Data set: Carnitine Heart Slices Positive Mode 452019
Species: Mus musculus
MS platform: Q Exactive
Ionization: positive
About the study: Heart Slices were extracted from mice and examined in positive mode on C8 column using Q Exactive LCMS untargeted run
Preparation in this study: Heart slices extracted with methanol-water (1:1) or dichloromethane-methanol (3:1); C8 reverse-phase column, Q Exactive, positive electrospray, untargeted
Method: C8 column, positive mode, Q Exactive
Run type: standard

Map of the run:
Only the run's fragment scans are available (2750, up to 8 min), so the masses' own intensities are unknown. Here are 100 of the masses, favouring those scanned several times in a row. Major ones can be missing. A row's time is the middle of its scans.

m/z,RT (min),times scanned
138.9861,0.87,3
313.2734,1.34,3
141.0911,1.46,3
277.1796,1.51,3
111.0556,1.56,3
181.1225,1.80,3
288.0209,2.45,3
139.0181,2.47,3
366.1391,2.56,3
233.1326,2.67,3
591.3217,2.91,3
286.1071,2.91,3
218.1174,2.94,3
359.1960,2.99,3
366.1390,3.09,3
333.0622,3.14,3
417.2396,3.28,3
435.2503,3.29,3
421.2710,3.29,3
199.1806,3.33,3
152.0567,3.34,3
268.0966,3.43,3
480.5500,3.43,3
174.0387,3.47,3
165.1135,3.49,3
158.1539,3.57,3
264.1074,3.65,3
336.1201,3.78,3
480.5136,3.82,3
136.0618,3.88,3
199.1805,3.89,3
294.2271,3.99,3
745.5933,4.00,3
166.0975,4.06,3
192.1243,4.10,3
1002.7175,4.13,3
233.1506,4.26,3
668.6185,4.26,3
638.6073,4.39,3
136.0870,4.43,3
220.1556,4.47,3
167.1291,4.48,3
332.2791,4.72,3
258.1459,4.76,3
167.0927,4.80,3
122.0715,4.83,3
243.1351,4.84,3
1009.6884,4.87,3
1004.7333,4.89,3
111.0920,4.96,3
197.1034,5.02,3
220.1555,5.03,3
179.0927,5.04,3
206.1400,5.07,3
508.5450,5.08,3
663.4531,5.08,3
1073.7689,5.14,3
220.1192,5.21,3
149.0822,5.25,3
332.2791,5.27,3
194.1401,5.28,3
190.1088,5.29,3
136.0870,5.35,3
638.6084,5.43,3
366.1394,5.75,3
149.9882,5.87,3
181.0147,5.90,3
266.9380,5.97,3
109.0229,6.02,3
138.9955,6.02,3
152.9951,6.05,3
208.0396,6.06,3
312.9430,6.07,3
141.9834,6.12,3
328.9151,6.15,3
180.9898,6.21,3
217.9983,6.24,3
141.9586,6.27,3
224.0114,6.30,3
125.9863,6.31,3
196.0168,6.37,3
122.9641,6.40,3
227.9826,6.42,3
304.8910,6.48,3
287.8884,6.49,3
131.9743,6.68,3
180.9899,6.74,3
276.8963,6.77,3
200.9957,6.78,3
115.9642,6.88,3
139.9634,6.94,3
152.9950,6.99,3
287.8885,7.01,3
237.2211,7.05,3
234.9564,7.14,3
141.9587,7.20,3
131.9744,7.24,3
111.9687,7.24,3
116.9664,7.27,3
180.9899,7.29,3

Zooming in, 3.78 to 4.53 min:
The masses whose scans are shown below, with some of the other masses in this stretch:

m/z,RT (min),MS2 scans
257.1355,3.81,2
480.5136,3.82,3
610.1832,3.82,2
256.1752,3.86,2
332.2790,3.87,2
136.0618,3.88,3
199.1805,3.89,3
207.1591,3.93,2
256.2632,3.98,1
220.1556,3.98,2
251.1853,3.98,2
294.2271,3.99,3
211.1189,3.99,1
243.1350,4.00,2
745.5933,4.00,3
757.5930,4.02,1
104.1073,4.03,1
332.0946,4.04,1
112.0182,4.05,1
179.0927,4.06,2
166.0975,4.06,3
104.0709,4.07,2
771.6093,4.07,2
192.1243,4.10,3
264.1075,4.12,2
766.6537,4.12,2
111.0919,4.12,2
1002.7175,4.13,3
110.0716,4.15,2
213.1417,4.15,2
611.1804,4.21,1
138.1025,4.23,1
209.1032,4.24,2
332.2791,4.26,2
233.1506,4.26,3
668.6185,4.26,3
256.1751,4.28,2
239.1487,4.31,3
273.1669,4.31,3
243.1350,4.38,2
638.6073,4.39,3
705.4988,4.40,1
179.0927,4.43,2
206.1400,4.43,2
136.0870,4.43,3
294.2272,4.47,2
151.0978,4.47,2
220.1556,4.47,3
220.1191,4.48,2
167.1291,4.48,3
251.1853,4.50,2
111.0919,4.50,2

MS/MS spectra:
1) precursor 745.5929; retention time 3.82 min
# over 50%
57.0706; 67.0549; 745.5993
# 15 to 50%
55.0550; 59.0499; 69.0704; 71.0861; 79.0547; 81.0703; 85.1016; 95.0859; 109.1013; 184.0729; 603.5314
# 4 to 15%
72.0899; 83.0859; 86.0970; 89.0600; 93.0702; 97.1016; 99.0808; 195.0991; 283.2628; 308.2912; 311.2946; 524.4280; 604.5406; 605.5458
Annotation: Fragments with one fitting formula: 109.1013 C8H13+, 99.0808 C6H11O+, 97.1016 C7H13+, 95.0859 C7H11+, 93.0702 C7H9+, 89.0600 C4H9O2+, 85.1016 C6H13+, 83.0859 C6H11+, 81.0703 C6H9+, 79.0547 C6H7+, 69.0704 C5H9+. Possible markers: 89.0600 (polyethylene glycol unit). No formula scored well. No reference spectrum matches.

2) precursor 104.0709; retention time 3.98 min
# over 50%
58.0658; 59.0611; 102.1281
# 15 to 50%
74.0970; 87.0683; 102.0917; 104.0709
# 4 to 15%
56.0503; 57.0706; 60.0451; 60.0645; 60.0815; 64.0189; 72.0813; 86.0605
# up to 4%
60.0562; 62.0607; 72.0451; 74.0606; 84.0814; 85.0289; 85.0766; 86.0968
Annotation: Best ion formula, uncertain: C4H10NO2+. Some main peaks are unassigned, so the spectrum may be mixed.

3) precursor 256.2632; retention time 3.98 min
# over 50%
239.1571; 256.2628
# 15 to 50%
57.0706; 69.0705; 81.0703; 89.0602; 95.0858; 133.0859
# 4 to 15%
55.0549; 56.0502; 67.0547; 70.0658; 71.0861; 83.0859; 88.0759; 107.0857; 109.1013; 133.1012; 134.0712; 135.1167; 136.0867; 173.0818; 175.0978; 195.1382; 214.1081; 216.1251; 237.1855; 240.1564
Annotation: Composition C16H34NO+; not identified further. A better scan would help confirm this.

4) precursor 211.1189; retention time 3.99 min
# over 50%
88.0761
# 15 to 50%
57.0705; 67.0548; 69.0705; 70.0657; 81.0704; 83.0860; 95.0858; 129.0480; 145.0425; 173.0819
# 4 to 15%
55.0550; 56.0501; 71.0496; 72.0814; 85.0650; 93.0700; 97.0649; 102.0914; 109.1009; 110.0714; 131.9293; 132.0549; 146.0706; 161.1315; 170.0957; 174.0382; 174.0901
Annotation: Fragments with one fitting formula: 110.0714 C5H8N3+, 109.1009 C8H13+, 102.0914 C5H12NO+, 95.0858 C7H11+, 93.0700 C7H9+, 88.0761 C4H10NO+. No formula scored well. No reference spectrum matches.

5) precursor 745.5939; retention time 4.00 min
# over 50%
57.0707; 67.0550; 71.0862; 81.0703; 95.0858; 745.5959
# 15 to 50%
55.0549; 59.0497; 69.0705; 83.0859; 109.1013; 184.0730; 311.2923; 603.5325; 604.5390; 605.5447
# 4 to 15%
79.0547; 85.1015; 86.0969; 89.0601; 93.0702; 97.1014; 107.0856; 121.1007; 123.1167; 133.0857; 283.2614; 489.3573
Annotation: Fragments with one fitting formula: 133.0857 C6H13O3+, 123.1167 C9H15+, 121.1007 C9H13+, 109.1013 C8H13+, 107.0856 C8H11+, 97.1014 C7H13+, 95.0858 C7H11+, 93.0702 C7H9+, 89.0601 C4H9O2+, 86.0969 C5H12N+, 85.1015 C6H13+, 83.0859 C6H11+, 81.0703 C6H9+, 79.0547 C6H7+. Possible markers: 89.0601 (polyethylene glycol unit). No formula scored well. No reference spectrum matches.

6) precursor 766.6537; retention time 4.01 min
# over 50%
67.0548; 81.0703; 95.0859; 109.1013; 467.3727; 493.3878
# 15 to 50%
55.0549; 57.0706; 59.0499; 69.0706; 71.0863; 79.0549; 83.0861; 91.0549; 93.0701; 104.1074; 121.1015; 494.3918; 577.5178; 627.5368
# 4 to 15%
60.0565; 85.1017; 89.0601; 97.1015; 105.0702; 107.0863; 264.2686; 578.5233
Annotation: Composition C46H88NO7+; not identified further. Estimated probability 0.96.
Annotated peaks:
m/z 55.0549 C4H7+
m/z 57.0706 C4H9+
m/z 59.0499 C3H7O+
m/z 67.0548 C5H7+
m/z 69.0706 C5H9+
m/z 71.0863 C5H11+
m/z 79.0549 C6H7+
m/z 81.0703 C6H9+
m/z 83.0861 C6H11+
m/z 85.1017 C6H13+
m/z 91.0549 C7H7+
m/z 93.0701 C7H9+
m/z 95.0859 C7H11+
m/z 97.1015 C7H13+
m/z 105.0702 C8H9+
m/z 107.0863 C8H11+
m/z 109.1013 C8H13+
m/z 121.1015 C9H13+
m/z 264.2686 C18H34N+
m/z 467.3727 C28H51O5+
m/z 493.3878 C30H53O5+
m/z 577.5178 C37H69O4+

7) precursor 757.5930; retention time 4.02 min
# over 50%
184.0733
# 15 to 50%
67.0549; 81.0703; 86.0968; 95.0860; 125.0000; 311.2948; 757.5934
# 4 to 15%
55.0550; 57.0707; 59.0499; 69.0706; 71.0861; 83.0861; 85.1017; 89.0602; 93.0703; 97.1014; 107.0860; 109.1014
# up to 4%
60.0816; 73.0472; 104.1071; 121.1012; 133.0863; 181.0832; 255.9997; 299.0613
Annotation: Fragments with one fitting formula: 109.1014 C8H13+, 95.0860 C7H11+, 93.0703 C7H9+, 86.0968 C5H12N+, 85.1017 C6H13+, 81.0703 C6H9+. No formula scored well. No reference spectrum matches.

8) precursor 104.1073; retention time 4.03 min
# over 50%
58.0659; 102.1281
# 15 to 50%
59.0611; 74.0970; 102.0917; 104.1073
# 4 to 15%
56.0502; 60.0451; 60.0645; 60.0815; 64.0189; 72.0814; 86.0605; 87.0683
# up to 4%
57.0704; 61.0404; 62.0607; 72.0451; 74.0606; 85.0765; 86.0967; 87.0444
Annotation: Best ion formula, uncertain: C5H14NO+.

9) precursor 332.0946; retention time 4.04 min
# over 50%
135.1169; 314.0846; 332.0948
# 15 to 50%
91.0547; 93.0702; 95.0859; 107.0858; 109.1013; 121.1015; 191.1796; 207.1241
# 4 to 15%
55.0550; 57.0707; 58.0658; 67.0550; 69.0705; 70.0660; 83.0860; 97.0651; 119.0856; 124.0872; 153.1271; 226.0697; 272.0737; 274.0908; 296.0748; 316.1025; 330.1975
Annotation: Best ion formula, uncertain: C11H19NNaO9+. The call may need more than this one scan. Estimated probability 0.62.
Annotated peaks:
m/z 55.0550 C4H7+
m/z 57.0707 C4H9+
m/z 58.0658 C3H8N+
m/z 67.0550 C5H7+
m/z 69.0705 C5H9+
m/z 70.0660 C4H8N+
m/z 83.0860 C6H11+
m/z 91.0547 C7H7+
m/z 93.0702 C7H9+
m/z 95.0859 C7H11+
m/z 97.0651 C6H9O+
m/z 107.0858 C8H11+
m/z 109.1013 C8H13+
m/z 119.0856 C9H11+
m/z 121.1015 C9H13+
m/z 226.0697 C8H13NNaO5+
m/z 272.0737 C9H15NNaO7+
m/z 274.0908 C9H17NNaO7+
m/z 314.0846 C11H17NNaO8+
m/z 332.0948 C11H19NNaO9+ (precursor)
Structure candidates for C11H19NO9 [M+Na]+, most likely first:
N-acetylneuraminate, CC(=O)NC1C(O)CC(O)(C(=O)O)OC1C(O)C(O)CO: 0.20
CC(O)C(O)C1OC(O)(C(=O)O)CC(O)C1NC(=O)CO: 0.03
other: 0.77

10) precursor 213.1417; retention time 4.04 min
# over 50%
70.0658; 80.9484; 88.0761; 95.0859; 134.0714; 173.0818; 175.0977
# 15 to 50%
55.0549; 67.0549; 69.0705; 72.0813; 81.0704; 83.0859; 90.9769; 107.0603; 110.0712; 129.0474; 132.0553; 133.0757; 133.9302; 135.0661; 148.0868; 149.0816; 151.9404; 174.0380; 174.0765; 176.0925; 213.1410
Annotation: Fragments with one fitting formula: 95.0859 C7H11+, 83.0859 C6H11+, 81.0704 C6H9+, 72.0813 C4H10N+. No formula scored well. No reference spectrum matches.

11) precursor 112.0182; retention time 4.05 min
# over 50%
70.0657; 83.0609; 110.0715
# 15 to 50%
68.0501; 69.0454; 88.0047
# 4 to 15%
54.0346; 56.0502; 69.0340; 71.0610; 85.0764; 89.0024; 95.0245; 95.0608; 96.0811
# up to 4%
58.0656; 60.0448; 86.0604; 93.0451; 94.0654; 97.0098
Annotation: No formula scored well. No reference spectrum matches.

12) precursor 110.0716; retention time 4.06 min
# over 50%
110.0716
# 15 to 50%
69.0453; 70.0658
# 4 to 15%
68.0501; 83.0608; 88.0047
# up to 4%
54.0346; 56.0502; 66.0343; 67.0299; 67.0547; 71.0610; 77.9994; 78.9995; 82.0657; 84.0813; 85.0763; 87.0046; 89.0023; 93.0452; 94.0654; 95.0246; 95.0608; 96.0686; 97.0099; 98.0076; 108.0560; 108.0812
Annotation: Composition C5H8N3+; not identified further. Estimated probability 1.00.
Annotated peaks:
m/z 56.0502 C3H6N+
m/z 68.0501 C4H6N+
m/z 69.0453 C3H5N2+
m/z 70.0658 C4H8N+
m/z 71.0610 C3H7N2+
m/z 83.0608 C4H7N2+
m/z 93.0452 C5H5N2+
m/z 110.0716 C5H8N3+ (precursor)

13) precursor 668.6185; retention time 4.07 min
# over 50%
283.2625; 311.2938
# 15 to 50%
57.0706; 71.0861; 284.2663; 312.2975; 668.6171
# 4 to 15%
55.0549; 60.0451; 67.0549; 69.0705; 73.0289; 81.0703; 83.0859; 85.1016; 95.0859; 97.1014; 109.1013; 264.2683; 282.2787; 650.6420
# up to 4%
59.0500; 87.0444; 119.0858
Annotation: Best ion formula, uncertain: C41H82NO5+.
Annotated peaks:
m/z 55.0549 C4H7+
m/z 57.0706 C4H9+
m/z 67.0549 C5H7+
m/z 69.0705 C5H9+
m/z 71.0861 C5H11+
m/z 73.0289 C3H5O2+
m/z 81.0703 C6H9+
m/z 83.0859 C6H11+
m/z 85.1016 C6H13+
m/z 95.0859 C7H11+
m/z 97.1014 C7H13+
m/z 109.1013 C8H13+
m/z 264.2683 C18H34N+
m/z 282.2787 C18H36NO+
m/z 283.2625 C18H35O2+
m/z 311.2938 C20H39O2+
m/z 668.6171 C41H82NO5+ (precursor)

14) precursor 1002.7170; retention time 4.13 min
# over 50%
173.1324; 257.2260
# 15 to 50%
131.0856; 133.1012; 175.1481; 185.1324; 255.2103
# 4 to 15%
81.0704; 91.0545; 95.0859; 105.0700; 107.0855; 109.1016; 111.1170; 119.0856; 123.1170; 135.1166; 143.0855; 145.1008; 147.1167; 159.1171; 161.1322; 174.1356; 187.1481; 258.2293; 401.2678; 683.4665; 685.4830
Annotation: Best ion formula, uncertain: C65H96NO7+. Estimated probability 0.56.
Annotated peaks:
m/z 81.0704 C6H9+
m/z 91.0545 C7H7+
m/z 95.0859 C7H11+
m/z 105.0700 C8H9+
m/z 107.0855 C8H11+
m/z 109.1016 C8H13+
m/z 111.1170 C8H15+
m/z 119.0856 C9H11+
m/z 123.1170 C9H15+
m/z 131.0856 C10H11+
m/z 133.1012 C10H13+
m/z 135.1166 C10H15+
m/z 143.0855 C11H11+
m/z 145.1008 C11H13+
m/z 147.1167 C11H15+
m/z 159.1171 C12H15+
m/z 161.1322 C12H17+
m/z 173.1324 C13H17+
m/z 175.1481 C13H19+
m/z 185.1324 C14H17+
m/z 187.1481 C14H19+
m/z 255.2103 C19H27+
m/z 257.2260 C19H29+
m/z 401.2678 C25H37O4+
m/z 683.4665 C45H63O5+
m/z 685.4830 C45H65O5+

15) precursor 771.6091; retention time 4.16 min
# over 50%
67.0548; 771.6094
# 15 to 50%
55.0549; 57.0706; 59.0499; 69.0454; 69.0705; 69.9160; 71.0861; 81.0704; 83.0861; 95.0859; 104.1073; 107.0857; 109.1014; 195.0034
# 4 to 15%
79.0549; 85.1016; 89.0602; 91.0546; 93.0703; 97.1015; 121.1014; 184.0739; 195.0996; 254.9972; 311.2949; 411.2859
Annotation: Best ion formula, uncertain: C46H84NaO7+.
Annotated peaks:
m/z 55.0549 C4H7+
m/z 57.0706 C4H9+
m/z 59.0499 C3H7O+
m/z 67.0548 C5H7+
m/z 69.0705 C5H9+
m/z 71.0861 C5H11+
m/z 79.0549 C6H7+
m/z 81.0704 C6H9+
m/z 83.0861 C6H11+
m/z 85.1016 C6H13+
m/z 91.0546 C7H7+
m/z 93.0703 C7H9+
m/z 95.0859 C7H11+
m/z 97.1015 C7H13+
m/z 107.0857 C8H11+
m/z 109.1014 C8H13+
m/z 121.1014 C9H13+
m/z 195.0996 C9H16NaO3+
m/z 311.2949 C20H39O2+
m/z 771.6094 C46H84NaO7+ (precursor)

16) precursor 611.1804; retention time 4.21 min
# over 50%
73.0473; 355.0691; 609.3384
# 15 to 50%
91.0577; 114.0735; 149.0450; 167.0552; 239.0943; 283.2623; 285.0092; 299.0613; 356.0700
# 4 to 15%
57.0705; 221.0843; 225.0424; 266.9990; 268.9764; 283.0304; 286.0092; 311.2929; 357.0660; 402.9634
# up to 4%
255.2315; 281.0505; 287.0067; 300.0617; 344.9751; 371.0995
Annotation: Likely siloxane background ion. Estimated probability 0.95.

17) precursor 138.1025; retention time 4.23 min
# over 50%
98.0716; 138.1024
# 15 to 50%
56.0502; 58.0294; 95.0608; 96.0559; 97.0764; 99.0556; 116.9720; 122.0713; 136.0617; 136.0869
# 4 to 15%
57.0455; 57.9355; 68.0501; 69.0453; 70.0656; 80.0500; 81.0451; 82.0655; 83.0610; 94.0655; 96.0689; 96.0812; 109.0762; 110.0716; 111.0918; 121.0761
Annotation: Composition C7H12N3+; not identified further. Estimated probability 0.99.
Annotated peaks:
m/z 56.0502 C3H6N+
m/z 57.0455 C2H5N2+
m/z 68.0501 C4H6N+
m/z 69.0453 C3H5N2+
m/z 70.0656 C4H8N+
m/z 80.0500 C5H6N+
m/z 81.0451 C4H5N2+
m/z 82.0655 C5H8N+
m/z 83.0610 C4H7N2+
m/z 94.0655 C6H8N+
m/z 95.0608 C5H7N2+
m/z 96.0559 C4H6N3+
m/z 96.0812 C6H10N+
m/z 97.0764 C5H9N2+
m/z 98.0716 C4H8N3+
m/z 109.0762 C6H9N2+
m/z 110.0716 C5H8N3+
m/z 111.0918 C6H11N2+
m/z 121.0761 C7H9N2+
m/z 122.0713 C6H8N3+
m/z 138.1024 C7H12N3+ (precursor)

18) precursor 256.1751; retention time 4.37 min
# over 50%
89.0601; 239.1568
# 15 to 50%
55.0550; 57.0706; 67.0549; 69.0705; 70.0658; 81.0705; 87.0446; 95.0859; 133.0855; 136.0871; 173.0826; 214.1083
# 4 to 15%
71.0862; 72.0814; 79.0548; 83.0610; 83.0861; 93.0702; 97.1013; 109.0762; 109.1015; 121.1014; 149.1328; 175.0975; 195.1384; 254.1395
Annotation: Composition C10H26NO6+; not identified further. Another ion of the same compound would help confirm this. Estimated probability 0.91.
Annotated peaks:
m/z 55.0550 C4H7+
m/z 57.0706 C4H9+
m/z 67.0549 C5H7+
m/z 69.0705 C5H9+
m/z 71.0862 C5H11+
m/z 79.0548 C6H7+
m/z 81.0705 C6H9+
m/z 83.0861 C6H11+
m/z 87.0446 C4H7O2+
m/z 89.0601 C4H9O2+
m/z 93.0702 C7H9+
m/z 95.0859 C7H11+
m/z 97.1013 C7H13+
m/z 109.1015 C8H13+
m/z 121.1014 C9H13+
m/z 133.0855 C6H13O3+
m/z 175.0975 C8H15O4+

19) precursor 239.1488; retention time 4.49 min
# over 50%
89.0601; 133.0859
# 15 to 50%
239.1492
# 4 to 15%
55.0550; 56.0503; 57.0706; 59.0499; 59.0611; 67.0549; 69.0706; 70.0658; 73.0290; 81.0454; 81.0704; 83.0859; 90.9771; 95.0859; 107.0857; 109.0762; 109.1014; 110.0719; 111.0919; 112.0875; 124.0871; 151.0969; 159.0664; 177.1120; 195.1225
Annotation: Likely pentaethylene glycol, OCCOCCOCCOCCOCCO (C10H22O6, [M+H]+). Estimated probability 0.89.
Annotated peaks:
m/z 55.0550 C4H7+
m/z 57.0706 C4H9+
m/z 59.0499 C3H7O+
m/z 67.0549 C5H7+
m/z 69.0706 C5H9+
m/z 73.0290 C3H5O2+
m/z 81.0704 C6H9+
m/z 83.0859 C6H11+
m/z 89.0601 C4H9O2+ (piece *CCOCCO)
m/z 95.0859 C7H11+
m/z 107.0857 C8H11+
m/z 109.1014 C8H13+
m/z 133.0859 C6H13O3+ (piece *CCOCCOCCO)
m/z 151.0969 C6H15O4+ (piece *OCCOCCOCCO)
m/z 177.1120 C8H17O4+ (piece *CCOCCOCCOCCO)
m/z 195.1225 C8H19O5+
m/z 239.1492 C10H23O6+ (precursor)
Structure candidates for C10H22O6 [M+H]+, most likely first:
pentaethylene glycol, OCCOCCOCCOCCOCCO: 0.89
other: 0.11

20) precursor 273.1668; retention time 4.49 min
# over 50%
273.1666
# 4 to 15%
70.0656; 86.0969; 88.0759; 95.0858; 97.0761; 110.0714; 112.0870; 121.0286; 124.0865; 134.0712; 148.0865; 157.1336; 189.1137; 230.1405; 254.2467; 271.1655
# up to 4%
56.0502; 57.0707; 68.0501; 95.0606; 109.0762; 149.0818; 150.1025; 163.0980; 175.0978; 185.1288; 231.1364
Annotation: Fragments with one fitting formula: 163.0980 C8H11N4+, 157.1336 C8H17N2O+, 150.1025 C8H12N3+, 149.0818 C7H9N4+, 148.0865 C8H10N3+, 134.0712 C7H8N3+, 124.0865 C6H10N3+, 112.0870 C5H10N3+, 110.0714 C5H8N3+, 109.0762 C6H9N2+, 97.0761 C5H9N2+, 95.0858 C7H11+, 95.0606 C5H7N2+, 88.0759 C4H10NO+, 70.0656 C4H8N+. Possible markers: 110.0714 (histidine immonium), 70.0656 (proline immonium). No formula scored well. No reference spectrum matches.

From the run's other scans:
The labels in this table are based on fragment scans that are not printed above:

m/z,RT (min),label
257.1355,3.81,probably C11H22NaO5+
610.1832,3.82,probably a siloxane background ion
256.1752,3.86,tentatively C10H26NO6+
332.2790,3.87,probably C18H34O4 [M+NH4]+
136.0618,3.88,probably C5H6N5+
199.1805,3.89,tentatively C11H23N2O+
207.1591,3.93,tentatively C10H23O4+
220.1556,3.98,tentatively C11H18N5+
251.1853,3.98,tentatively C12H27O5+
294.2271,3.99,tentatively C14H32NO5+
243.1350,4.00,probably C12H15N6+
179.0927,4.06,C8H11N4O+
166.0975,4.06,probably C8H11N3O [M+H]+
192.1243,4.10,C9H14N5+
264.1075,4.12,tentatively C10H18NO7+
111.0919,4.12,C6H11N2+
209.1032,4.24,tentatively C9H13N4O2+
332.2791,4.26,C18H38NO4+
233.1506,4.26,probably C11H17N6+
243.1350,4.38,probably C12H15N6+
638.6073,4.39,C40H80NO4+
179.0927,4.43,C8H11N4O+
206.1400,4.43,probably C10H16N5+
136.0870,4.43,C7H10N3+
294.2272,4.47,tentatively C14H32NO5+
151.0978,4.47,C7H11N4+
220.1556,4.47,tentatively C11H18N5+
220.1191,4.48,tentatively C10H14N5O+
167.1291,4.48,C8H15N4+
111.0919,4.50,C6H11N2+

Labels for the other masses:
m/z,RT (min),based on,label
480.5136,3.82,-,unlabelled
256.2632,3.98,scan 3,probably C16H34NO+
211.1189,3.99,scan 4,unlabelled
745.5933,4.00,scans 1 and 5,unlabelled
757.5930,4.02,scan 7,unlabelled
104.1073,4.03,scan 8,tentatively C5H14NO+
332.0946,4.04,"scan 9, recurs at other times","tentatively C11H19NNaO9+ (perhaps background, or a peak's tail)"
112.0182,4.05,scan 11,unlabelled
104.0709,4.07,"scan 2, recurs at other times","tentatively C4H10NO2+ (the spectrum may be mixed) (perhaps background, or a peak's tail)"
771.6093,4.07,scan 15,tentatively C46H84NaO7+
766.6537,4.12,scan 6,C46H88NO7+
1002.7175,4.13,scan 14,tentatively C65H96NO7+
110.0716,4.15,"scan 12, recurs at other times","C5H8N3+ (perhaps background, or a peak's tail)"
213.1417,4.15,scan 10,unlabelled
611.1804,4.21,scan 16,probably a siloxane background ion
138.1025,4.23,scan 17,C7H12N3+
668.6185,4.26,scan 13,tentatively C41H82NO5+
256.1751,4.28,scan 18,probably C10H26NO6+
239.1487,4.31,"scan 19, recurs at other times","likely pentaethylene glycol, C10H22O6 [M+H]+, usually a lab contaminant (perhaps background, or a peak's tail)"
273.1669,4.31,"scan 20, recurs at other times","unlabelled (perhaps background, or a peak's tail)"
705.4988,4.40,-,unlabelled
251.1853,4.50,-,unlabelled